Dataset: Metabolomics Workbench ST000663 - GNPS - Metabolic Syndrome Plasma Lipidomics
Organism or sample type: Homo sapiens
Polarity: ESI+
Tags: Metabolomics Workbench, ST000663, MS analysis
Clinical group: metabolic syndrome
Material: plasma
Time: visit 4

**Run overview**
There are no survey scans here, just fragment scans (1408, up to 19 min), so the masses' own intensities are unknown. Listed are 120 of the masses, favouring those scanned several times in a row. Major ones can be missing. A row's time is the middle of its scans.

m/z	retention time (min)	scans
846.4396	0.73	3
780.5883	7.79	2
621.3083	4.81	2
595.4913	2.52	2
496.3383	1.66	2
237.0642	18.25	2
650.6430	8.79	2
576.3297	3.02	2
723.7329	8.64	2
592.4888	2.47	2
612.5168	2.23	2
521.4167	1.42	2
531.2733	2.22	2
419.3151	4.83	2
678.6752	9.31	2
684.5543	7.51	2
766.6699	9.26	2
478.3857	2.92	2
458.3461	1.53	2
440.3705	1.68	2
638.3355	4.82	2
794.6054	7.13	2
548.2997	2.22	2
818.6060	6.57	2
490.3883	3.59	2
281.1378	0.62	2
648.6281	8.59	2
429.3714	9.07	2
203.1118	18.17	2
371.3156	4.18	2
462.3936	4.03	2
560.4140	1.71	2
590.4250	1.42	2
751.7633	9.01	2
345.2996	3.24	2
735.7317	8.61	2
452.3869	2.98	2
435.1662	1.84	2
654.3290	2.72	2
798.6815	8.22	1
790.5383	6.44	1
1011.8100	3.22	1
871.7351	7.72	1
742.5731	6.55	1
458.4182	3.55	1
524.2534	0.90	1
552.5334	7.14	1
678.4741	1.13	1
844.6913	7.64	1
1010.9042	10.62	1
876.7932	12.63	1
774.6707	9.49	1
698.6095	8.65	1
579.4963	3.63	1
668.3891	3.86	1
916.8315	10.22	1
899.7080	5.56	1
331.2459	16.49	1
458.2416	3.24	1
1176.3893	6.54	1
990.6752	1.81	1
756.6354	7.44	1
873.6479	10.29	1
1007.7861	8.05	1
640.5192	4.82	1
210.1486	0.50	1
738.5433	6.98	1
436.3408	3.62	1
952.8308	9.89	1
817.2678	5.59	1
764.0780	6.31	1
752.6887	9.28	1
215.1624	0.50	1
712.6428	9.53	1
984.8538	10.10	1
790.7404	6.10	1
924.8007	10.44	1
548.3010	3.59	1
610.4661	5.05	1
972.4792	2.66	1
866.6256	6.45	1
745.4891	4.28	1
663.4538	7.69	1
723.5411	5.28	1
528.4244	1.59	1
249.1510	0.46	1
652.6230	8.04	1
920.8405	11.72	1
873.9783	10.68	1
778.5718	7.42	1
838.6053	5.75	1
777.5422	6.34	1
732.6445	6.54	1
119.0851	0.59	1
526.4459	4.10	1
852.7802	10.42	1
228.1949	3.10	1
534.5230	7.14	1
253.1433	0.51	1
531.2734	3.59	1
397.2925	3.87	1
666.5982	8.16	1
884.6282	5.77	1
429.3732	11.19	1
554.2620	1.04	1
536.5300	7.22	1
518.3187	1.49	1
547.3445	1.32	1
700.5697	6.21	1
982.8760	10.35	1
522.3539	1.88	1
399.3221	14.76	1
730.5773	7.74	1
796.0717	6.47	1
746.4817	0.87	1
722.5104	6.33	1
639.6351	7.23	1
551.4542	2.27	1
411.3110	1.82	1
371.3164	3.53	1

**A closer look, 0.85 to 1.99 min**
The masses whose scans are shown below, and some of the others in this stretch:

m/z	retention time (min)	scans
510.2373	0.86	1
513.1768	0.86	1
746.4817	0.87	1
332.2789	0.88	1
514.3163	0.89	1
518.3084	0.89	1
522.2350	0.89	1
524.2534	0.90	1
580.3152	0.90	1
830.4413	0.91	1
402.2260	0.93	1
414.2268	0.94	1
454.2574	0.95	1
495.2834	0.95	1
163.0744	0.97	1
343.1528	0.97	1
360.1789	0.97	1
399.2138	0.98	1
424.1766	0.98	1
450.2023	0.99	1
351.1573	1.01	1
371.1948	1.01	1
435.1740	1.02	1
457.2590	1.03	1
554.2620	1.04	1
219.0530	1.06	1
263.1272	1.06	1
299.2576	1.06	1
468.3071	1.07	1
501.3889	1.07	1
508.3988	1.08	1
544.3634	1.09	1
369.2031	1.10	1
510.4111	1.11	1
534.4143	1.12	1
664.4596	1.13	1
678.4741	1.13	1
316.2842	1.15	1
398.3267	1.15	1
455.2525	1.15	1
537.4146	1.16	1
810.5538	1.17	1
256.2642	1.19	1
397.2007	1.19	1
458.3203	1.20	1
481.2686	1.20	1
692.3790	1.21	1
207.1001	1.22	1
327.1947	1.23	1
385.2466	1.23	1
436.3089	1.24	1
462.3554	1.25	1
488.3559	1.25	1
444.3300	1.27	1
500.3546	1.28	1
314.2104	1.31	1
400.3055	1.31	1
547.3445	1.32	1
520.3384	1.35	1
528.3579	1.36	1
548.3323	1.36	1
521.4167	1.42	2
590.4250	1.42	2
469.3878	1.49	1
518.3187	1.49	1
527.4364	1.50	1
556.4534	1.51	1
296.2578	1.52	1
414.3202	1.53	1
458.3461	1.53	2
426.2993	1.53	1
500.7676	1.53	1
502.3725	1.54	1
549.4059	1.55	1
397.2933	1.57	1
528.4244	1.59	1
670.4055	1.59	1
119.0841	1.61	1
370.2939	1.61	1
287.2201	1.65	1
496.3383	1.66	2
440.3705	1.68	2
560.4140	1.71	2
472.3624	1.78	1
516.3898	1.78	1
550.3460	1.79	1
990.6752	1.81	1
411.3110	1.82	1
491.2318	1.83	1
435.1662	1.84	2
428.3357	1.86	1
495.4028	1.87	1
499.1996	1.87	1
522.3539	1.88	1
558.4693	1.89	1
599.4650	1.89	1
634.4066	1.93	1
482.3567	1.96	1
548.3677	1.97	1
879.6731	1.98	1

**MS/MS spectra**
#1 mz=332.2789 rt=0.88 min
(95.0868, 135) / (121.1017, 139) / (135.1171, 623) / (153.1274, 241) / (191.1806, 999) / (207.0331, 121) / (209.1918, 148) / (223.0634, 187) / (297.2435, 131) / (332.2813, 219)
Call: C18H38NO4+; most likely C18H34O4 as [M+NH4]+. No structure assigned.

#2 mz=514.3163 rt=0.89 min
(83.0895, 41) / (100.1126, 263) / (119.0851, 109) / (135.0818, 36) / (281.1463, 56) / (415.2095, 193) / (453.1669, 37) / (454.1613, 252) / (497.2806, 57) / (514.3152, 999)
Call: Low-mass fragments fit 135.0818 C9H11O+, 119.0851 C9H11+, 100.1126 C6H14N+.

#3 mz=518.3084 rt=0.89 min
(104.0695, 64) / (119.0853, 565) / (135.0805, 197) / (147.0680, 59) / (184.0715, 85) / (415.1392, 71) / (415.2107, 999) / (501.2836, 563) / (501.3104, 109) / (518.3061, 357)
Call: Mass differences fit NH3 to 501.2836. Low-mass fragments fit 119.0853 C9H11+, 104.0695 C4H10NO2+.

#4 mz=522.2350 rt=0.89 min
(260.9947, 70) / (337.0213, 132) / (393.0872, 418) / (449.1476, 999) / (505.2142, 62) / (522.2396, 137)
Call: Ranked ion formulas (unconfirmed): C23H40NO10S+ 0.30.

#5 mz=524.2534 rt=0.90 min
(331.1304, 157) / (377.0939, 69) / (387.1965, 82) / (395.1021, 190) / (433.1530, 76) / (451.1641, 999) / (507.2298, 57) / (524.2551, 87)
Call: Unassigned.

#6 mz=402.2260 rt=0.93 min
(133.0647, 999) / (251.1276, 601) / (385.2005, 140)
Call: Ion formula probably C23H32NO5+.
Fragment ions: m/z 133.0647 C9H9O+; m/z 251.1276 C14H19O4+; m/z 385.2005 C23H29O5+ (loss of NH3)

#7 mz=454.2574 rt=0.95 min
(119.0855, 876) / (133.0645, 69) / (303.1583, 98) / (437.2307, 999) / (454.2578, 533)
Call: Ion formula probably C27H36NO5+.
Fragment ions: m/z 119.0855 C9H11+; m/z 133.0645 C9H9O+; m/z 303.1583 C18H23O4+; m/z 437.2307 C27H33O5+ (loss of NH3); m/z 454.2578 C27H36NO5+ precursor

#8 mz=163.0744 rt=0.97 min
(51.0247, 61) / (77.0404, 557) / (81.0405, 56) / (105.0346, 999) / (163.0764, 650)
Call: Ion formula probably C10H11O2+. Possibly formed in the source.
Fragment ions: m/z 105.0346 C7H5O+ (loss of C3H6O); m/z 163.0764 C10H11O2+ precursor

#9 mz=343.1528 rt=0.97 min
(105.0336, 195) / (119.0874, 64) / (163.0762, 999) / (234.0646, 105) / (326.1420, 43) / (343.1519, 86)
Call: [M+H]+ of C20H22O5; best candidate, uncertain: Di(propylene glycol) dibenzoate, CC(COCC(C)OC(=O)c1ccccc1)OC(=O)c1ccccc1. Class: Benzene and substituted derivatives. This scan alone may not settle the call.
Chance of each structure for C20H22O5 [M+H]+: Di(propylene glycol) dibenzoate, CC(COCC(C)OC(=O)c1ccccc1)OC(=O)c1ccccc1, p=57%; 2-(2-benzoyloxypropoxy)propyl benzoate, CC(COC(=O)c1ccccc1)OCC(C)OC(=O)c1ccccc1, p=10%; 3-(3-benzoyloxypropoxy)propyl benzoate, O=C(OCCCOCCCOC(=O)c1ccccc1)c1ccccc1, p=9%; 2-(1-benzoyloxypropan-2-yloxy)propyl benzoate, CC(COC(=O)c1ccccc1)OC(C)COC(=O)c1ccccc1, p=8%; other, p=16%
Fragment ions: m/z 105.0336 C7H5O+; m/z 163.0762 C10H11O2+; m/z 343.1519 C20H23O5+ precursor

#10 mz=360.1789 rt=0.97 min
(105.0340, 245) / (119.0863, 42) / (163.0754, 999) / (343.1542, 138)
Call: Comes out with scan 9, and together they fit one molecule, C20H22O5, as [M+H]+ there and [M+NH4]+ here. Tentatively Di(propylene glycol) dibenzoate, CC(COCC(C)OC(=O)c1ccccc1)OC(=O)c1ccccc1 or a related isomer (C20H22O5, [M+NH4]+).
Chance of each structure for C20H22O5 [M+NH4]+: Di(propylene glycol) dibenzoate, CC(COCC(C)OC(=O)c1ccccc1)OC(=O)c1ccccc1, p=40%; 3-(3-benzoyloxypropoxy)propyl benzoate, O=C(OCCCOCCCOC(=O)c1ccccc1)c1ccccc1, p=8%; 2-(2-benzoyloxypropoxy)propyl benzoate, CC(COC(=O)c1ccccc1)OCC(C)OC(=O)c1ccccc1, p=4%; 2-(1-benzoyloxypropan-2-yloxy)propyl benzoate, CC(COC(=O)c1ccccc1)OC(C)COC(=O)c1ccccc1, p=3%; other, p=45%
Fragment ions: m/z 105.0340 C7H5O+; m/z 119.0863 C9H11+; m/z 163.0754 C10H11O2+; m/z 343.1542 C20H23O5+ (loss of NH3)

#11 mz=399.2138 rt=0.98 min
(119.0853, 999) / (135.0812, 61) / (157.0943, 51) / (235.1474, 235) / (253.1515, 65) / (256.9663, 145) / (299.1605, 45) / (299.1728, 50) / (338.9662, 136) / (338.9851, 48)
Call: Low-mass fragments fit 135.0812 C9H11O+, 119.0853 C9H11+.

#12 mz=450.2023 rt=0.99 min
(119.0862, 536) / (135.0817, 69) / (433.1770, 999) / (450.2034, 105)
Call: Mass differences fit NH3 to 433.1770. Ranked ion formulas (unconfirmed): C25H28N3O5+ 0.51; C22H32N3O5S+ 0.18; C20H33N3NaO5S+ 0.15. Assuming C25H28N3O5+: peaks explained: 433.1770 C25H25N2O5+, 135.0817 C9H11O+, 119.0862 C9H11+.

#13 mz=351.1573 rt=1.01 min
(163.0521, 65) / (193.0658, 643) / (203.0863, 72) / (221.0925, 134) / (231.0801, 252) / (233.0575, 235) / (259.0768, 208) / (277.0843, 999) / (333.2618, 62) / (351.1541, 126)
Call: Ranked ion formulas (unconfirmed): C14H27N2O6S+ 0.13.

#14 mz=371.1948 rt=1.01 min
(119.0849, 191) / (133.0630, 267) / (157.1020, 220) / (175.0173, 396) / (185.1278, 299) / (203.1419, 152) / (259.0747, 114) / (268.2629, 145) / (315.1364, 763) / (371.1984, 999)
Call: Low-mass fragments fit 157.1020 C12H13+. Ranked ion formulas (unconfirmed): C21H27N2O4+ 0.24.

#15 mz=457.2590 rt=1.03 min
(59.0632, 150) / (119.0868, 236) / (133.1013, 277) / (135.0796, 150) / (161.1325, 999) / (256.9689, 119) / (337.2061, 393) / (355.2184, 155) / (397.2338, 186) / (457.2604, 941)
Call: Ion formula probably C27H37O6+. Another ion of the same compound would help confirm this.
Fragment ions: m/z 119.0868 C9H11+; m/z 133.1013 C10H13+; m/z 135.0796 C9H11O+; m/z 161.1325 C12H17+; m/z 457.2604 C27H37O6+ precursor

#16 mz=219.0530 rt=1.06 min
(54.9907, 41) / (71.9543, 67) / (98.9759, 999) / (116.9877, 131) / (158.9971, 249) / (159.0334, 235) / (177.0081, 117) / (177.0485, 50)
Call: Likely metal adduct ion.

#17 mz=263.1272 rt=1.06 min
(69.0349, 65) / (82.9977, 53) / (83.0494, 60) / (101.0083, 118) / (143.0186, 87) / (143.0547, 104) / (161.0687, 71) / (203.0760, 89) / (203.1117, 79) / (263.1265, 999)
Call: Ion formula probably C15H19O4+. This scan alone may not settle the call.

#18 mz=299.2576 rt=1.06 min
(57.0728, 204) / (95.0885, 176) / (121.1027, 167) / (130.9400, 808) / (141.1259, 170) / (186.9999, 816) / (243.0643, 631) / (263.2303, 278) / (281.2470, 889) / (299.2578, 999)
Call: Ion formula C18H35O3+; adduct and structure open. This scan alone may not settle the call. Much of the strong signal is not assigned to this ion.

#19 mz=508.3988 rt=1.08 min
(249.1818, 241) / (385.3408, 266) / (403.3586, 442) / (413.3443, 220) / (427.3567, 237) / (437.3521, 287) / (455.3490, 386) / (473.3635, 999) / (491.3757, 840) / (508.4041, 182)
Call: Ion formula probably C30H54NO5+.
Fragment ions: m/z 403.3586 C27H47O2+; m/z 413.3443 C28H45O2+; m/z 427.3567 C29H47O2+; m/z 437.3521 C26H47NO4+•; m/z 455.3490 C30H47O3+ (loss of 2 H2O + NH3); m/z 473.3635 C30H49O4+ (loss of H2O + NH3); m/z 491.3757 C30H51O5+ (loss of NH3); m/z 508.4041 C30H54NO5+ precursor

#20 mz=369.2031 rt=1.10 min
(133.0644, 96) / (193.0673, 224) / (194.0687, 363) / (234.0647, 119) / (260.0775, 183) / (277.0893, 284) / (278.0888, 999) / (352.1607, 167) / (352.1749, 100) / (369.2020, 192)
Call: Ranked ion formulas (unconfirmed): C18H29N2O6+ 0.13.

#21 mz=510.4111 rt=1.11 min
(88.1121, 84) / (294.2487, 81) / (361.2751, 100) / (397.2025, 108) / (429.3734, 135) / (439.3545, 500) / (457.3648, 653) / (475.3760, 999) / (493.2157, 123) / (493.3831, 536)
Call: Ion formula probably C30H56NO5+. This scan alone may not settle the call.
Chance of each structure for C30H52O5 [M+NH4]+: CC(CCC(O)C(C)(C)O)C1CCC2(C)C3=C(CC(O)C12C)C1(C)CC(O)C(O)C(C)(C)C1CC3, p=16%; other, p=84%
Fragment ions: m/z 88.1121 C5H14N+; m/z 429.3734 C29H49O2+; m/z 439.3545 C30H47O2+; m/z 457.3648 C30H49O3+ (loss of 2 H2O + NH3); m/z 475.3760 C30H51O4+ (loss of H2O + NH3)

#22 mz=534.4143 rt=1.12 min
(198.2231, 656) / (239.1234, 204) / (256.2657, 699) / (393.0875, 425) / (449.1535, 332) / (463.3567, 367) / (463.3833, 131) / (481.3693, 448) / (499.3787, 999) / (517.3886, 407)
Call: Ion formula probably C32H56NO5+.
Fragment ions: m/z 198.2231 C13H28N+; m/z 256.2657 C16H34NO+; m/z 463.3567 C32H47O2+; m/z 463.3833 C32H49NO+•; m/z 481.3693 C32H49O3+ (loss of 2 H2O + NH3); m/z 499.3787 C32H51O4+ (loss of H2O + NH3); m/z 517.3886 C32H53O5+ (loss of NH3)

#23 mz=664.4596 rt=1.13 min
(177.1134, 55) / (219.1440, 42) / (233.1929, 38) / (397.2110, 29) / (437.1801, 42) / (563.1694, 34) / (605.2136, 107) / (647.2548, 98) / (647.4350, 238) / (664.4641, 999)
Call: Ion formula probably C34H66NO11+. The call may need more than this one scan.

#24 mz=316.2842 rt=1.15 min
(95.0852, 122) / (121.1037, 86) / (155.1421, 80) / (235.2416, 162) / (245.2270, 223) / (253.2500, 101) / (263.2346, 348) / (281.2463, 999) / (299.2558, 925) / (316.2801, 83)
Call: Ion formula probably C18H38NO3+. Another ion of the same compound would help confirm this.
Fragment ions: m/z 95.0852 C7H11+; m/z 155.1421 C10H19O+; m/z 235.2416 C17H31+; m/z 245.2270 C18H29+; m/z 281.2463 C18H33O2+ (loss of H2O + NH3)

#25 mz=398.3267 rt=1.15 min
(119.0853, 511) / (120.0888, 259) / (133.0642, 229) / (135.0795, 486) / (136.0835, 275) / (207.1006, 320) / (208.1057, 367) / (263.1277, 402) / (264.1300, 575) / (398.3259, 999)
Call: Ion formula probably C23H44NO4+.

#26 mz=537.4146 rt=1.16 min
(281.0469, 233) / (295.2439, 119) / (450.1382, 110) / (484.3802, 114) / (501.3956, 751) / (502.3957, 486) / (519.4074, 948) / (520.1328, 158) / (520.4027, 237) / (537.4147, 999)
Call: Mass differences fit H2O to 519.4074, 2 H2O to 501.3956.

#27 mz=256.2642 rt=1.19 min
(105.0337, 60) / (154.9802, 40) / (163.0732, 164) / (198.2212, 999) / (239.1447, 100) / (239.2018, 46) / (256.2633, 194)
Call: Ion formula probably C16H34NO+. The call may need more than this one scan.
Chance of each structure for C16H33NO [M+H]+: N,N-dimethyltetradecanamide, CCCCCCCCCCCCCC(=O)N(C)C, p=25%; other, p=75%
Fragment ions: m/z 198.2212 C13H28N+ (loss of C3H6O); m/z 256.2633 C16H34NO+ precursor

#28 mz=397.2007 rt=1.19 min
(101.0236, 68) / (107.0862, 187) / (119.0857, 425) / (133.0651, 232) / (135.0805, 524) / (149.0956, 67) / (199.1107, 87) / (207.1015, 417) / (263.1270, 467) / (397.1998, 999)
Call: Ion formula probably C24H29O5+.
Chance of each structure for C24H30O6 [M+H-H2O]+: Dimethyldibenzylidene sorbitol, Cc1ccc(C2OC3COC(c4ccc(C)c(C)c4)OC3C(C(O)CO)O2)cc1C, p=10%; Cc1cc(C)cc(C2OC3COC(c4cc(C)cc(C)c4)OC3C(C(O)CO)O2)c1, p=3%; other, p=87%
Fragment ions: m/z 101.0236 C4H5O3+; m/z 107.0862 C8H11+; m/z 119.0857 C9H11+; m/z 133.0651 C9H9O+; m/z 135.0805 C9H11O+; m/z 149.0956 C10H13O+; m/z 199.1107 C14H15O+; m/z 207.1015 C12H15O3+; m/z 263.1270 C15H19O4+; m/z 397.1998 C24H29O5+ precursor

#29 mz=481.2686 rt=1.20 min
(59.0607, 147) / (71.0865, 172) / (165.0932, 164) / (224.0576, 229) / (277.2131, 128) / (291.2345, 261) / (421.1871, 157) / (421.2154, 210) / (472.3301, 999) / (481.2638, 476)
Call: Ion formula probably C28H37N2O5+. Another ion of the same compound would help confirm this.

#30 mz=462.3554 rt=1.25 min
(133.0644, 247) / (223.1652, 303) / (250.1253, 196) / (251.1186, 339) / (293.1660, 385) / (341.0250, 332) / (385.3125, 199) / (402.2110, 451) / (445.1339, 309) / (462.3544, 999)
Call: Ion formula probably C28H48NO4+. This scan alone may not settle the call. Much of the strong signal is not assigned to this ion.

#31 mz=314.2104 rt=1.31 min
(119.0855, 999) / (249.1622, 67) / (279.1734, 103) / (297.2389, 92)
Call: C20H28NO2+; most likely C20H24O2 as [M+NH4]+. No structure assigned.
Fragment ions: m/z 119.0855 C9H11+; m/z 249.1622 C19H21+; m/z 279.1734 C20H23O+ (loss of H2O + NH3)

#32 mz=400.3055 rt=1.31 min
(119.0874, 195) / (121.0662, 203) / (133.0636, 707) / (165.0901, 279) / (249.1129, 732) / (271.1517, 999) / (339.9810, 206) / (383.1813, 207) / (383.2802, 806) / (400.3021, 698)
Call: Mass differences fit NH3 to 383.2802.

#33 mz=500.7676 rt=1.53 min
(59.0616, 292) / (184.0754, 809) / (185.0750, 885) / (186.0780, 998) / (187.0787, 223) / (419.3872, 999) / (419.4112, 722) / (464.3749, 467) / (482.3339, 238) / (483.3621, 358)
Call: Low-mass fragments fit 59.0616 C2H7N2+.

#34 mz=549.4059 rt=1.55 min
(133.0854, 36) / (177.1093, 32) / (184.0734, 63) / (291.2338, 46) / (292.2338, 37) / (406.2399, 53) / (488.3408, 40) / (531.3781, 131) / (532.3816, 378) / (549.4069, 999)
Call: Mass differences fit NH3 to 532.3816.

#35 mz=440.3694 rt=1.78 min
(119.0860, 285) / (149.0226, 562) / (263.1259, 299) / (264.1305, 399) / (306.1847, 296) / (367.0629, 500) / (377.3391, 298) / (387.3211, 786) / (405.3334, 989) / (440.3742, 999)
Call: Mass differences fit H2O + NH3 to 405.3334. Low-mass fragments fit 119.0860 C9H11+.

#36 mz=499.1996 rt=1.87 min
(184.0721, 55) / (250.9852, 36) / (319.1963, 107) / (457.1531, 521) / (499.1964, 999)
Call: Ion formula probably C22H38NaO7P2+. Another ion of the same compound would help confirm this.
Fragment ions: m/z 457.1531 C19H32NaO7P2+ (loss of C3H6); m/z 499.1964 C22H38NaO7P2+ precursor

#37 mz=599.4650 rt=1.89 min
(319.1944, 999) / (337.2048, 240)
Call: Ion formula probably C36H64NaO5+. Another ion of the same compound would help confirm this. Much of the strong signal is not assigned to this ion.

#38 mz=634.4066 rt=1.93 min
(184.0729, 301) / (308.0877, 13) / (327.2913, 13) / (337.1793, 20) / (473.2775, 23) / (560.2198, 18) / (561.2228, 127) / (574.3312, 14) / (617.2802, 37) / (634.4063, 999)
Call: Ion formula probably C32H61NO9P+. Class: Glycerophospholipids.
Fragment ions: m/z 184.0729 C5H15NO4P+; m/z 308.0877 C11H19NO7P+; m/z 327.2913 C20H39O3+; m/z 634.4063 C32H61NO9P+ precursor

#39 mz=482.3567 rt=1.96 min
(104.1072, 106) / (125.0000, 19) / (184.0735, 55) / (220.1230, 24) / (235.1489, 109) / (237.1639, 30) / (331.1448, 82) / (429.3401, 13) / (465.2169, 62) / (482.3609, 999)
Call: Ion formula C24H53NO6P+; adduct and structure open. Class: Glycerophospholipids.
Fragment ions: m/z 104.1072 C5H14NO+; m/z 125.0000 C2H6O4P+; m/z 184.0735 C5H15NO4P+; m/z 237.1639 C18H21+; m/z 482.3609 C24H53NO6P+ precursor

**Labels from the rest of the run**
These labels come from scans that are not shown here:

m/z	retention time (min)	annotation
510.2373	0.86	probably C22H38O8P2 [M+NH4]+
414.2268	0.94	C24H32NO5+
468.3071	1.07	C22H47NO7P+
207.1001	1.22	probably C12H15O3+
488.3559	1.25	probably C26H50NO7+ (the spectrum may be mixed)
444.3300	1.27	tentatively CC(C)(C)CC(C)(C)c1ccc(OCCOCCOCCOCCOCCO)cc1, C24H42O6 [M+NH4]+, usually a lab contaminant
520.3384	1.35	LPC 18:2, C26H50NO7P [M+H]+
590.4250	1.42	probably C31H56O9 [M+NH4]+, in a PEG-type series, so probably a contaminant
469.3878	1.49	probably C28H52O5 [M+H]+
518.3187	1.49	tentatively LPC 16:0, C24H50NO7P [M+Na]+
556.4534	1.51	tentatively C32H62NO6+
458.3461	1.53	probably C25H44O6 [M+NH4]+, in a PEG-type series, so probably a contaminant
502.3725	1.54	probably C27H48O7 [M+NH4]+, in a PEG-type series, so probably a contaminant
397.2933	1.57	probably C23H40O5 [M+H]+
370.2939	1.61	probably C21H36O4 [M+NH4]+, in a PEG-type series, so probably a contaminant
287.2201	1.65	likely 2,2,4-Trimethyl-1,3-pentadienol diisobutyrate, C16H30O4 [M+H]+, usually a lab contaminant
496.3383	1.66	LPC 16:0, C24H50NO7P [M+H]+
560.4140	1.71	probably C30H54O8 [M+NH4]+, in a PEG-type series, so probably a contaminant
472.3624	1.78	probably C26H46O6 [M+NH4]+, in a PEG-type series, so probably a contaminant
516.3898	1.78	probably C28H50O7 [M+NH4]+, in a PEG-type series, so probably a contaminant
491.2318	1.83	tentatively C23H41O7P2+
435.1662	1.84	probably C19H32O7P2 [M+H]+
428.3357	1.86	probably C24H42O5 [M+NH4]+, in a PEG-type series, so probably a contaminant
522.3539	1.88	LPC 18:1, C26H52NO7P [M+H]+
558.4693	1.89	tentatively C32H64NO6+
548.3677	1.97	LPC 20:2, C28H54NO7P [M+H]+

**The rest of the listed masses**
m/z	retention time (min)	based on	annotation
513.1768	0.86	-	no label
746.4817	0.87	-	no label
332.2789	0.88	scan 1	probably C18H34O4 [M+NH4]+
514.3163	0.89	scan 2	no label
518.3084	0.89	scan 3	no label
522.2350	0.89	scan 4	no label
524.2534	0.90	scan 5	no label
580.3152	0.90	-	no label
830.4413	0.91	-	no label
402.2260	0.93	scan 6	tentatively C23H32NO5+
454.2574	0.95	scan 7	tentatively C27H36NO5+
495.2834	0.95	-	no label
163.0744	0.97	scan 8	tentatively C10H11O2+
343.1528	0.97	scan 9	tentatively Di(propylene glycol) dibenzoate, C20H22O5 [M+H]+, usually a lab contaminant
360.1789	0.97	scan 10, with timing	probably [M+NH4]+ of the molecule that gives 343.1528 (tentatively Di(propylene glycol) dibenzoate), usually a lab contaminant
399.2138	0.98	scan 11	no label
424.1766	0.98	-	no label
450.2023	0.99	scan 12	no label
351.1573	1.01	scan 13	no label
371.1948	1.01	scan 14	no label
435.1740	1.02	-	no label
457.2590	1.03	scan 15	tentatively C27H37O6+
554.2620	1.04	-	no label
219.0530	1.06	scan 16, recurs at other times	probably a metal adduct ion (perhaps background, or a peak's tail)
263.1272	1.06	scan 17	tentatively C15H19O4+
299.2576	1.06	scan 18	probably C18H35O3+ (the spectrum may be mixed)
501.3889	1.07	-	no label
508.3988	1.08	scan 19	tentatively C30H54NO5+
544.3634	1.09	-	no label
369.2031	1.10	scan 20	no label
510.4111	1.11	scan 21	tentatively C30H56NO5+
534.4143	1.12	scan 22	tentatively C32H56NO5+
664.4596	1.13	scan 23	tentatively C34H66NO11+
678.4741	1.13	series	likely a PEG-type polymer or detergent, one of a series 44.026 Da apart in neutral mass
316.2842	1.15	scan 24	tentatively C18H38NO3+
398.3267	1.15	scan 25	tentatively C23H44NO4+
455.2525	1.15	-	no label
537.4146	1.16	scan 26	no label
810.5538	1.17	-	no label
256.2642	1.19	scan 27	tentatively C16H34NO+
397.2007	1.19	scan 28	tentatively C24H29O5+
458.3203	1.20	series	likely a PEG-type polymer or detergent, one of a series 44.026 Da apart in neutral mass
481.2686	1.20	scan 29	tentatively C28H37N2O5+
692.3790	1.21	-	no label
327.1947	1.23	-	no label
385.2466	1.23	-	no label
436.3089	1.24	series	likely a PEG-type polymer or detergent, one of a series 44.026 Da apart in neutral mass
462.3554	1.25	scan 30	tentatively C28H48NO4+ (the spectrum may be mixed)
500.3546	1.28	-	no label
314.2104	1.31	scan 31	probably C20H24O2 [M+NH4]+
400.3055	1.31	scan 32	no label
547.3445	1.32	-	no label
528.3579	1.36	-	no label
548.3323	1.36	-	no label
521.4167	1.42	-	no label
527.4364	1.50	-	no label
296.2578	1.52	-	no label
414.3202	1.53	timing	probably [M+NH4]+ of the molecule that gives 397.2933 (C23H40O5)
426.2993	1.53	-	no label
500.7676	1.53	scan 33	no label
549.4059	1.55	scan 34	no label
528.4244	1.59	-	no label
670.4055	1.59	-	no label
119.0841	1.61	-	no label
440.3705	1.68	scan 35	no label
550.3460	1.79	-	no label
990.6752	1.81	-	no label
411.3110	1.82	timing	probably [M+H]+ of the molecule that gives 428.3357 (C24H42O5), in a PEG-type series, so probably a contaminant
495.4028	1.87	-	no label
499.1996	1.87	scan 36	tentatively C22H38NaO7P2+
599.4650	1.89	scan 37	tentatively C36H64NaO5+ (the spectrum may be mixed)
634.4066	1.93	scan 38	tentatively C32H61NO9P+
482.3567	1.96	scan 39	C24H53NO6P+
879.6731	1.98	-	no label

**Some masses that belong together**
- At 0.97 min, 2 masses probably come from one molecule, tentatively Di(propylene glycol) dibenzoate (C20H22O5), usually a lab contaminant: 343.1528 [M+H]+ and 360.1789 [M+NH4]+.
- At 1.57 min, 2 masses probably come from one molecule, C23H40O5: 397.2933 [M+H]+ and 414.3202 [M+NH4]+.
- At 1.86 min, 2 masses probably come from one molecule, C24H42O5, in a PEG-type series, so probably a contaminant: 428.3357 [M+NH4]+ and 411.3110 [M+H]+.